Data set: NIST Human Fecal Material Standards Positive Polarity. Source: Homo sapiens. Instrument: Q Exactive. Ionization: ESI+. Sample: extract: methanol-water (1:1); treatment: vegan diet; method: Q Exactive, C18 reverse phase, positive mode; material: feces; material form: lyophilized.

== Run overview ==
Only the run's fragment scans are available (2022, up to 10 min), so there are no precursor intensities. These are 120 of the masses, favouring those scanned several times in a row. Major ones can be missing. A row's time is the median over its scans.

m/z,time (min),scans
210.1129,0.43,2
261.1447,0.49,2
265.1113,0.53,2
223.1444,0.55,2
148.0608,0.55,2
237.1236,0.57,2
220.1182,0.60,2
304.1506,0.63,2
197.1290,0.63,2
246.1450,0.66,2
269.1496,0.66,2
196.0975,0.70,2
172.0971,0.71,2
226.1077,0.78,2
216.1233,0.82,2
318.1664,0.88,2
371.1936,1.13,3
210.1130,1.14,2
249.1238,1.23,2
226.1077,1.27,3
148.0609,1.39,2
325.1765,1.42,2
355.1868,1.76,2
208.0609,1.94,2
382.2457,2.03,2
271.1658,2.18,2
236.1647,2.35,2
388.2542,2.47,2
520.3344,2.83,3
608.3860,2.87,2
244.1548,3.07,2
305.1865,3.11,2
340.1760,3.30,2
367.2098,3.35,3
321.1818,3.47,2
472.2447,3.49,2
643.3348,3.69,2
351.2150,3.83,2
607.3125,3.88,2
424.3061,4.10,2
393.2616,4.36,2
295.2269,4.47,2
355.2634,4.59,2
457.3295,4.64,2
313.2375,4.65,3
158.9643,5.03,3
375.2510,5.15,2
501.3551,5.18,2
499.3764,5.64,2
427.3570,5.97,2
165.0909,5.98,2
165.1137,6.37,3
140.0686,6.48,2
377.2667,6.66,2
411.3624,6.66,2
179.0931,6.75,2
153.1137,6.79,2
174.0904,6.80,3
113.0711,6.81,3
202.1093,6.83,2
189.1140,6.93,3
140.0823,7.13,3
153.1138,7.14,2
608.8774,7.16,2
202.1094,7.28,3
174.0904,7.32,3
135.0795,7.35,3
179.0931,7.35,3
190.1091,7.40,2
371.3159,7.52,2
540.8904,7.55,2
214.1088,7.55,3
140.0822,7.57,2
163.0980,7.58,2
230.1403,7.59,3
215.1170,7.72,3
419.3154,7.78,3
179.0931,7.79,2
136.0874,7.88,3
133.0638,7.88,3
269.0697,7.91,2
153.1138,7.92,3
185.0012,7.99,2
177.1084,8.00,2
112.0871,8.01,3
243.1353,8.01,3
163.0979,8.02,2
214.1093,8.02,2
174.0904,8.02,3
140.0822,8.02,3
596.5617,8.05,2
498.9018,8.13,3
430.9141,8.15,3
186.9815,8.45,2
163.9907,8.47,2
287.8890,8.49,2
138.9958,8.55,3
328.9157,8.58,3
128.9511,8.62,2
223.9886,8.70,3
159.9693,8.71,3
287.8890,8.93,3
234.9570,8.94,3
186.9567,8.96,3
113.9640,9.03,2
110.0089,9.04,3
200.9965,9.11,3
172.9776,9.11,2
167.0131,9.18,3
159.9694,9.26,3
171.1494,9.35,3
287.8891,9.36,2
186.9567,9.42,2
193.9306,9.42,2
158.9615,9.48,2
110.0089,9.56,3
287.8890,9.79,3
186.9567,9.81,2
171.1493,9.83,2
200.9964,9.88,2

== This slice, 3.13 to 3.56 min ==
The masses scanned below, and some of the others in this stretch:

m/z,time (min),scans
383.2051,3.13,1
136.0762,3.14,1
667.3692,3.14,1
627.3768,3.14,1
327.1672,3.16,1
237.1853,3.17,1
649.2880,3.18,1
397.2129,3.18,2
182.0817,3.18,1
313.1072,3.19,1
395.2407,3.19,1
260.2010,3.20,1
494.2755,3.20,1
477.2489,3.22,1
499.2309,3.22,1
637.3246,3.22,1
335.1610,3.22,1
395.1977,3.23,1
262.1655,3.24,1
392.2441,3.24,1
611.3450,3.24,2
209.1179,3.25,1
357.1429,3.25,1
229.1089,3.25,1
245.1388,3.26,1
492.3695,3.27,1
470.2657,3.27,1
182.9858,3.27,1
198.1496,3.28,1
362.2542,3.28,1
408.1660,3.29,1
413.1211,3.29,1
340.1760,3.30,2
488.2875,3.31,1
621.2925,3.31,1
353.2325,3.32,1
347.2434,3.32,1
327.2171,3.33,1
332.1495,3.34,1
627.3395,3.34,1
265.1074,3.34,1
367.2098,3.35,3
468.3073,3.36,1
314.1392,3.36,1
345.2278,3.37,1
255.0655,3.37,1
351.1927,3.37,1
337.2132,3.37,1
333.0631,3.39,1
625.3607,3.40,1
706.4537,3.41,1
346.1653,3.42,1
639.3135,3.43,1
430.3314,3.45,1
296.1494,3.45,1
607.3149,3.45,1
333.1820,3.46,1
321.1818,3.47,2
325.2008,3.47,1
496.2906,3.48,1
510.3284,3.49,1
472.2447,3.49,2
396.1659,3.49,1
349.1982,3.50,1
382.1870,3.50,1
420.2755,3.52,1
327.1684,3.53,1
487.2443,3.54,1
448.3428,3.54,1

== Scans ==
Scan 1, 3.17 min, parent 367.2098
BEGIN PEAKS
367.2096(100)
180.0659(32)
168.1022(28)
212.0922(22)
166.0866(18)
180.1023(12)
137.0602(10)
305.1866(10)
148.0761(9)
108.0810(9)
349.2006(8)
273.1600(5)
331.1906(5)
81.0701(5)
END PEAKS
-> Neutral losses: H2O to 349.2006. By mass alone: 137.0602 C8H9O2+, 108.0810 C7H10N+, 81.0701 C6H9+.

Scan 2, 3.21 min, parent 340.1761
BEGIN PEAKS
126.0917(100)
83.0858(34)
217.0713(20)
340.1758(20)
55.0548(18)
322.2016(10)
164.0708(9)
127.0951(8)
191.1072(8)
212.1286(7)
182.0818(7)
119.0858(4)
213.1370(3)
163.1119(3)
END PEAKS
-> Ion formula probably C17H26NO6+. This scan alone may not settle the call. (p = 0.80)

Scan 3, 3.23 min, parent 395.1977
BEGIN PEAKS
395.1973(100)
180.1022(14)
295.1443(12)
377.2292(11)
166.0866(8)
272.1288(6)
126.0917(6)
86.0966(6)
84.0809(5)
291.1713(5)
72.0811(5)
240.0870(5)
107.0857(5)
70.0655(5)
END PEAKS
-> Ion formula probably C23H27N2O4+. This scan alone may not settle the call. (p = 0.73)

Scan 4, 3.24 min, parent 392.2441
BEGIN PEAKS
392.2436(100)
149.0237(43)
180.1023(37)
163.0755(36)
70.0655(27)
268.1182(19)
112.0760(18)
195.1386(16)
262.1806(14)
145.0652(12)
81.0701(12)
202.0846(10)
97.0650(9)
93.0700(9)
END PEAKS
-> Ion formula C22H34NO5+; adduct and structure open. (p = 0.97)

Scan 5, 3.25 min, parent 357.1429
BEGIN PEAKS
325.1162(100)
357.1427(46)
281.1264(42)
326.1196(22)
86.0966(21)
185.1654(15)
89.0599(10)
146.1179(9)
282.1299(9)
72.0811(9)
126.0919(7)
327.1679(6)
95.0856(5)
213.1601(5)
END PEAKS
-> Ion C17H22N2NaO5+, likely [M+Na]+ of C17H22N2O5; structure open. This scan alone may not settle the call. (p = 0.74)

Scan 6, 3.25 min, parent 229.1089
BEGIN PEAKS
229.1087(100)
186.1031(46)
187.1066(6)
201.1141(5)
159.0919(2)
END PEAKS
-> Fragments: 201.1141 C11H13N4+, 186.1031 C11H12N3+. Ion C12H13N4O+, likely [M+H]+ of C12H12N4O; structure open. (p = 0.72).
Candidates for C12H12N4O [M+H]+, with the chance of each: CC1(C)CC2(C)OC(=N)C1(C#N)C2(C#N)C#N, p=0.39 | none of these, p=0.61

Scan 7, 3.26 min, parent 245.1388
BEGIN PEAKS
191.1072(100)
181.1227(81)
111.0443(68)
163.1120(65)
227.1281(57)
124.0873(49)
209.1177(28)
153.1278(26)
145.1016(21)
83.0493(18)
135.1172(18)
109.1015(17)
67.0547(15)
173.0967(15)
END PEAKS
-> Fragment formulas: 191.1072 C12H15O2+, 181.1227 C11H17O2+, 111.0443 C6H7O2+. Ion C12H21O5+, likely [M+H]+ of C12H20O5; structure open. (p = 0.98).
Candidates for C12H20O5 [M+H]+, with the chance of each: 4-Oxododecanedioic acid, O=C(O)CCCCCCCC(=O)CCC(=O)O, p=0.18 | none of these, p=0.82

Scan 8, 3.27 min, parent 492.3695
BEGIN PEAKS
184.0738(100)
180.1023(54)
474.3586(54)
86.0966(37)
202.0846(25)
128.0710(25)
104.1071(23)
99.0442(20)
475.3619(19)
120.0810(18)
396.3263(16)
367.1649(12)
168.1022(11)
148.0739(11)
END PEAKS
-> Neutral losses: H2O to 474.3586. By mass alone: 128.0710 C6H10NO2+, 120.0810 C8H10N+, 104.1071 C5H14NO+, 99.0442 C5H7O2+, 86.0966 C5H12N+. Commonly read as 120.0810 (phenylalanine immonium), 104.1071 (choline), though other structures fit.

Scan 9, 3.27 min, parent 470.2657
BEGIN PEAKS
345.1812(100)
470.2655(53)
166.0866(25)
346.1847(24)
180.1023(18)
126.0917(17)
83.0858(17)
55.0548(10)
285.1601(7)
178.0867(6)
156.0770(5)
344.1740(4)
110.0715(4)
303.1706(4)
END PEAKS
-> Ion formula probably C26H36N3O5+. May be an in-source fragment. (p = 0.77)

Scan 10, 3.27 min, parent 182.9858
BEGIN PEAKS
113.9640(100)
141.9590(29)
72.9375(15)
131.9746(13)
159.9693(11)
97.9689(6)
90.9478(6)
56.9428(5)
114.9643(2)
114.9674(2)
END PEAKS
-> Likely inorganic or metal-containing ion. (p = 0.80)

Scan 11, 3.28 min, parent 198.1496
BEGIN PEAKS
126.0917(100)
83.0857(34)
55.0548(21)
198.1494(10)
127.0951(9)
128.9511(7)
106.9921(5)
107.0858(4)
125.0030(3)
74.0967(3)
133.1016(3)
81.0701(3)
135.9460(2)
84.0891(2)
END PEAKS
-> Peaks explained: 126.0917 C7H12NO+, 83.0857 C6H11+, 55.0548 C4H7+. Ion formula probably C11H20NO2+. (p = 0.66)

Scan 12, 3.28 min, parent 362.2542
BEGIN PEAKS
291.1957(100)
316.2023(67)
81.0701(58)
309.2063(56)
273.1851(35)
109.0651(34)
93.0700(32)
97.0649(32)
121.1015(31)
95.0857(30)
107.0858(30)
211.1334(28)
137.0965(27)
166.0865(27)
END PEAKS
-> Assigned ions: 309.2063 C18H29O4+, 291.1957 C18H27O3+, 273.1851 C18H25O2+, 109.0651 C7H9O+, 93.0700 C7H9+, 81.0701 C6H9+. Ion formula C18H36NO6+; adduct and structure open. (p = 1.00)

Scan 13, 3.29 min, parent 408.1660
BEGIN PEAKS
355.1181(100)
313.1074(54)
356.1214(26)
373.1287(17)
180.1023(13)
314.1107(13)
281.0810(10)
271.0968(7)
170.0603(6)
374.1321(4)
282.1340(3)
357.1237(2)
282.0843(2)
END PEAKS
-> Fragments: 355.1181 C20H19O6+, 313.1074 C18H17O5+. [M+NH4]+ of C20H22O8; best candidate, uncertain: COc1cc(CCC(=O)O)cc(-c2cc(CCC(=O)O)cc(OC)c2O)c1O. (p = 0.64). Likely class: Phenylpropanoic acids.
Candidates for C20H22O8 [M+NH4]+, with the chance of each: COc1cc(CCC(=O)O)cc(-c2cc(CCC(=O)O)cc(OC)c2O)c1O, p=0.64 | none of these, p=0.36

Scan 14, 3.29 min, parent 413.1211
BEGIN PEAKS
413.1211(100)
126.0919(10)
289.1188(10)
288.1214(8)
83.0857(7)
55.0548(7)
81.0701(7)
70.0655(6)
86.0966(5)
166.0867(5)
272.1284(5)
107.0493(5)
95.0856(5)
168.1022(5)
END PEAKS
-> Appears at about the same time as scan 13, and the two masses fit one molecule, C20H22O8, as [M+NH4]+ there and [M+Na]+ here. From this scan alone: Candidate ion formulas, none certain: C18H25N2O5S2+, score 0.18. By mass alone: 126.0919 C7H12NO+, 83.0857 C6H11+, 81.0701 C6H9+, 70.0655 C4H8N+, 55.0548 C4H7+. Commonly read as 70.0655 (proline immonium), though other structures fit.

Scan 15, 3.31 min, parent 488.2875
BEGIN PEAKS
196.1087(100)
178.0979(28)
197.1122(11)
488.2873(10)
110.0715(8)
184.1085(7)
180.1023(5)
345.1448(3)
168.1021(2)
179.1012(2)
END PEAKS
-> Candidate ion formulas, none certain: C25H38N5O5+, score 0.28. By mass alone: 110.0715 C5H8N3+.

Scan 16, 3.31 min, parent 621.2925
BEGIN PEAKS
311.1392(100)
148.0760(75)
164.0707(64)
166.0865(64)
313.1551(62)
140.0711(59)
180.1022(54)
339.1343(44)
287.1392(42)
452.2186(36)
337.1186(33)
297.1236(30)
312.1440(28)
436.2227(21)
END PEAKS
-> Assigned ions: 311.1392 C18H19N2O3+, 164.0707 C9H10NO2+, 148.0760 C9H10NO+. Ion C33H41N4O8+, likely [M+H]+ of C33H40N4O8; structure open. (p = 0.96) Likely class: Tetrapyrroles and derivatives.

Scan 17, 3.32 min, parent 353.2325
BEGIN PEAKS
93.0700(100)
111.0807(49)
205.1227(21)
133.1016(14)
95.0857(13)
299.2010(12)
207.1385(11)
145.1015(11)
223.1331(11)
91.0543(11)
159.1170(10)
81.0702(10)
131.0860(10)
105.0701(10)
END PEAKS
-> Fragments: 111.0807 C7H11O+, 93.0700 C7H9+. Ion formula C20H33O5+; adduct and structure open. (p = 1.00)

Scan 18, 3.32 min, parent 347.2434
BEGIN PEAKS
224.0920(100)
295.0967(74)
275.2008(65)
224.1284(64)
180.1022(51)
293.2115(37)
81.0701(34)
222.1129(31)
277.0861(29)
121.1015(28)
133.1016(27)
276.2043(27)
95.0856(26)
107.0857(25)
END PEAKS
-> Fragment formulas: 293.2115 C18H29O3+, 275.2008 C18H27O2+, 81.0701 C6H9+. Ion C18H35O6+, likely [M+H]+ of C18H34O6; structure open. (p = 0.92)

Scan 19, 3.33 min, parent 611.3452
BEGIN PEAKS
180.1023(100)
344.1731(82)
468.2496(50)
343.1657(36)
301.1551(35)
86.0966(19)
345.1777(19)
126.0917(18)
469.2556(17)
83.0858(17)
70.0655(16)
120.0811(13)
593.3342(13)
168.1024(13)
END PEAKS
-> Assigned ions: 468.2496 C26H34N3O5+, 343.1657 C19H23N2O4+, 180.1023 C10H14NO2+. Ion C33H47N4O7+, likely [M+H]+ of C33H46N4O7; structure open. (p = 0.76)

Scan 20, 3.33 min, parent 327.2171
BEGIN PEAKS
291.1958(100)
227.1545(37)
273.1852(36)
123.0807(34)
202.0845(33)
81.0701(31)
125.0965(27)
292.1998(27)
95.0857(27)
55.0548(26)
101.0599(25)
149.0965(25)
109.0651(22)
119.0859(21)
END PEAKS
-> Assigned product ions: 291.1958 C18H27O3+, 273.1852 C18H25O2+. Ion C18H31O5+, likely [M+H]+ of C18H30O5; structure open. (p = 0.82)

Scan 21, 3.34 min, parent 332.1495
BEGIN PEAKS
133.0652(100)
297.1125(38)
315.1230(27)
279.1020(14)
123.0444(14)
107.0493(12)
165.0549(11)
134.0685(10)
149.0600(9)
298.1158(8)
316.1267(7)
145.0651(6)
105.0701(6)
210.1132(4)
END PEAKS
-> Fragments: 315.1230 C18H19O5+, 297.1125 C18H17O4+, 279.1020 C18H15O3+, 133.0652 C9H9O+. Ion C18H22NO5+, likely [M+NH4]+ of C18H18O5; structure open. (p = 1.00). Likely class: Furanoid lignans.
Candidates for C18H18O5 [M+NH4]+, with the chance of each: 5-Hydroxyenterolactone, O=C1OCC(Cc2cccc(O)c2)C1Cc1cc(O)cc(O)c1, p=0.16 | 4-Hydroxyenterolactone, O=C1OCC(Cc2cccc(O)c2)C1Cc1ccc(O)c(O)c1, p=0.09 | 2-Hydroxyenterolactone, O=C1OCC(Cc2cccc(O)c2)C1Cc1cccc(O)c1O, p=0.04 | none of these, p=0.71

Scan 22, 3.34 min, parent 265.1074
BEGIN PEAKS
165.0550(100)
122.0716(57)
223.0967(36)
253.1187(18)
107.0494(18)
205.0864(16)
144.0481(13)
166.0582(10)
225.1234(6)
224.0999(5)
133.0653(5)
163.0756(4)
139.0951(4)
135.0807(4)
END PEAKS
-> Assigned product ions: 223.0967 C12H15O4+, 165.0550 C9H9O3+, 107.0494 C7H7O+. Ion formula probably C14H17O5+. (p = 0.56)

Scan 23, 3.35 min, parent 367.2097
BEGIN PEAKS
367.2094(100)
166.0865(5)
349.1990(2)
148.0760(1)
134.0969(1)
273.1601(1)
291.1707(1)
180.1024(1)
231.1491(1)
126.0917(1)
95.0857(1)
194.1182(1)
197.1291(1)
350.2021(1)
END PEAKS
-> Ion formula probably C18H32NaO6+. This scan alone may not settle the call.

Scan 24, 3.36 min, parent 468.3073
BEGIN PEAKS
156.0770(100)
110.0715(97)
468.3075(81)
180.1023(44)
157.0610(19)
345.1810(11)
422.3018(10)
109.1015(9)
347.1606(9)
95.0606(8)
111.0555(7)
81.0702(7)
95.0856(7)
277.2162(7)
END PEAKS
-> Assigned ions: 180.1023 C10H14NO2+, 157.0610 C6H9N2O3+, 156.0770 C6H10N3O2+, 110.0715 C5H8N3+. Ion C24H42N3O6+, likely [M+H]+ of C24H41N3O6; structure open. (p = 0.71) Likely class: Carboxylic acids and derivatives.

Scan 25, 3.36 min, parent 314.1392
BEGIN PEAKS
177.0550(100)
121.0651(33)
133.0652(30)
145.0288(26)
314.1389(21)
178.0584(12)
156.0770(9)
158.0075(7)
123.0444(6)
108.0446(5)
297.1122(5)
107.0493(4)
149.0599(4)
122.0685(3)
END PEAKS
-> Fragments: 177.0550 C10H9O3+, 121.0651 C8H9O+. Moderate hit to feruloyltyramine, COc1cc(C=CC(O)=NCCc2ccc(O)cc2)ccc1O; C18H19NO4 as [M+H]+. The formula is firmer than the structure. Belongs to Benzenoids / Phenols.

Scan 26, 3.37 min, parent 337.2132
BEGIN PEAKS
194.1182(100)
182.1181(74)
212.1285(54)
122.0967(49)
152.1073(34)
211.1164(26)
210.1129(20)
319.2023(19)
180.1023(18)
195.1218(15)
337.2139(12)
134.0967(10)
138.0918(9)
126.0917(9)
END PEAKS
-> Ion formula probably C18H29N2O4+. This scan alone may not settle the call. (p = 0.72)

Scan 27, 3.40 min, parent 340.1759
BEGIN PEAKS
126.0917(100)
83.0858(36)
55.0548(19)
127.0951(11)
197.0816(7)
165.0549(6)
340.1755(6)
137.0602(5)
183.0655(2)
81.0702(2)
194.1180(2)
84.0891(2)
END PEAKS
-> Ion formula probably C17H26NO6+. (p = 0.86)

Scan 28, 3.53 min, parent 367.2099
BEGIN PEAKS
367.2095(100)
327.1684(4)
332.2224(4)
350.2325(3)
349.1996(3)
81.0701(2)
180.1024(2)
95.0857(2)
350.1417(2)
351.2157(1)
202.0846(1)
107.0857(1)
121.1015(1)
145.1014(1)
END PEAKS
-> Neutral losses: H2O to 349.1996. By mass alone: 145.1014 C11H13+, 121.1015 C9H13+, 107.0857 C8H11+, 95.0857 C7H11+, 81.0701 C6H9+.

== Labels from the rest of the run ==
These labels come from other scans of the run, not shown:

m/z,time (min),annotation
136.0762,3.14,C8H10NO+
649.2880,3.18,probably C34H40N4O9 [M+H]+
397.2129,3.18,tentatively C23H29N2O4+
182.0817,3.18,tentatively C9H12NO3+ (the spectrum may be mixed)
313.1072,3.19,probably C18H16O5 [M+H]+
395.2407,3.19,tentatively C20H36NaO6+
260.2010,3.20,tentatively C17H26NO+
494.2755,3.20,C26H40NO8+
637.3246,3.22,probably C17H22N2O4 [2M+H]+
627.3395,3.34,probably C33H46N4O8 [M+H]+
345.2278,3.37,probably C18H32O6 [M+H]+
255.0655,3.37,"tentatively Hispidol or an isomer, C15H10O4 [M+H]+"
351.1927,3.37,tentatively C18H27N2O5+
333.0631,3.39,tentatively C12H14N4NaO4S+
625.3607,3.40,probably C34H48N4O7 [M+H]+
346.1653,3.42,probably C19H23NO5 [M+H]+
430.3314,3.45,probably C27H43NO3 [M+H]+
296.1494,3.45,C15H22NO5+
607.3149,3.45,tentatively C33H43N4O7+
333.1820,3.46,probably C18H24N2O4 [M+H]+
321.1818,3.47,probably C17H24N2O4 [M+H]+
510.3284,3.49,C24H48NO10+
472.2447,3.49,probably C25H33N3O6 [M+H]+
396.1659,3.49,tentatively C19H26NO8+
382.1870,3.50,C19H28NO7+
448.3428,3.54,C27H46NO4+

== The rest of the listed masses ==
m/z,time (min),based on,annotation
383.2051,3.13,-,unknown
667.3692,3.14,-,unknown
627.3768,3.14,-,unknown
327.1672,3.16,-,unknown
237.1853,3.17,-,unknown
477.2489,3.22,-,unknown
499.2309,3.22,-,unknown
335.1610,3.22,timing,probably [M+H]+ of the molecule that gives 357.1429 (C17H22N2O5)
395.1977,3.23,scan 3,tentatively C23H27N2O4+
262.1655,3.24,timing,probably [M+NH4]+ of the molecule that gives 245.1388 (C12H20O5)
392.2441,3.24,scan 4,C22H34NO5+
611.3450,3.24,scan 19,probably C33H46N4O7 [M+H]+
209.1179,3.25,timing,probably [M+H-2H2O]+ of the molecule that gives 245.1388 (C12H20O5)
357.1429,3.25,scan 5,probably C17H22N2O5 [M+Na]+
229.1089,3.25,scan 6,probably C12H12N4O [M+H]+
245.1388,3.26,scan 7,probably C12H20O5 [M+H]+
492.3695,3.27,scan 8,unknown
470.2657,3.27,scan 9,tentatively C26H36N3O5+
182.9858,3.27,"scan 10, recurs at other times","probably an inorganic or metal-containing ion (perhaps background, or a peak's tail)"
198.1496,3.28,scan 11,tentatively C11H20NO2+
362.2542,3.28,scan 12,C18H36NO6+
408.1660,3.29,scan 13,"tentatively COc1cc(CCC(=O)O)cc(-c2cc(CCC(=O)O)cc(OC)c2O)c1O, C20H22O8 [M+NH4]+"
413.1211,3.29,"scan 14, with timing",probably [M+Na]+ of the molecule that gives 408.1660 (C20H22O8)
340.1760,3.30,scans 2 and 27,tentatively C17H26NO6+
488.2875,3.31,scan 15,unknown
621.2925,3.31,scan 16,probably C33H40N4O8 [M+H]+
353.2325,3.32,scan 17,C20H33O5+
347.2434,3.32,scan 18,probably C18H34O6 [M+H]+
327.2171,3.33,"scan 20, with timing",probably [M+H-H2O]+ of the molecule that gives 345.2278 (C18H32O6)
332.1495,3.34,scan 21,probably C18H18O5 [M+NH4]+
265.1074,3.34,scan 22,tentatively C14H17O5+
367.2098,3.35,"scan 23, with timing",probably [M+Na]+ of the molecule that gives 345.2278 (C18H32O6)
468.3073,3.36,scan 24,probably C24H41N3O6 [M+H]+
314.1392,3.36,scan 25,"tentatively feruloyltyramine or an isomer, C18H19NO4 [M+H]+"
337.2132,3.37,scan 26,tentatively C18H29N2O4+
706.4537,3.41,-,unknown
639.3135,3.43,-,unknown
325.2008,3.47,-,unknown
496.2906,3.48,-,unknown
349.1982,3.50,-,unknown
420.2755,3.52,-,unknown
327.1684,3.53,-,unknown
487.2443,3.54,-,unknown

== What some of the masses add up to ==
- At 3.25 min, 2 masses probably come from one molecule, C17H22N2O5: 357.1429 [M+Na]+ and 335.1610 [M+H]+.
- At 3.26 min, 3 masses probably come from one molecule, C12H20O5: 245.1388 [M+H]+, 262.1655 [M+NH4]+ and 209.1179 [M+H-2H2O]+.
- At 3.29 min, 2 masses probably come from one molecule, tentatively COc1cc(CCC(=O)O)cc(-c2cc(CCC(=O)O)cc(OC)c2O)c1O (C20H22O8): 408.1660 [M+NH4]+ and 413.1211 [M+Na]+.
- At 3.37 min, 3 masses probably come from one molecule, C18H32O6: 345.2278 [M+H]+, 367.2098 [M+Na]+ and 327.2171 [M+H-H2O]+.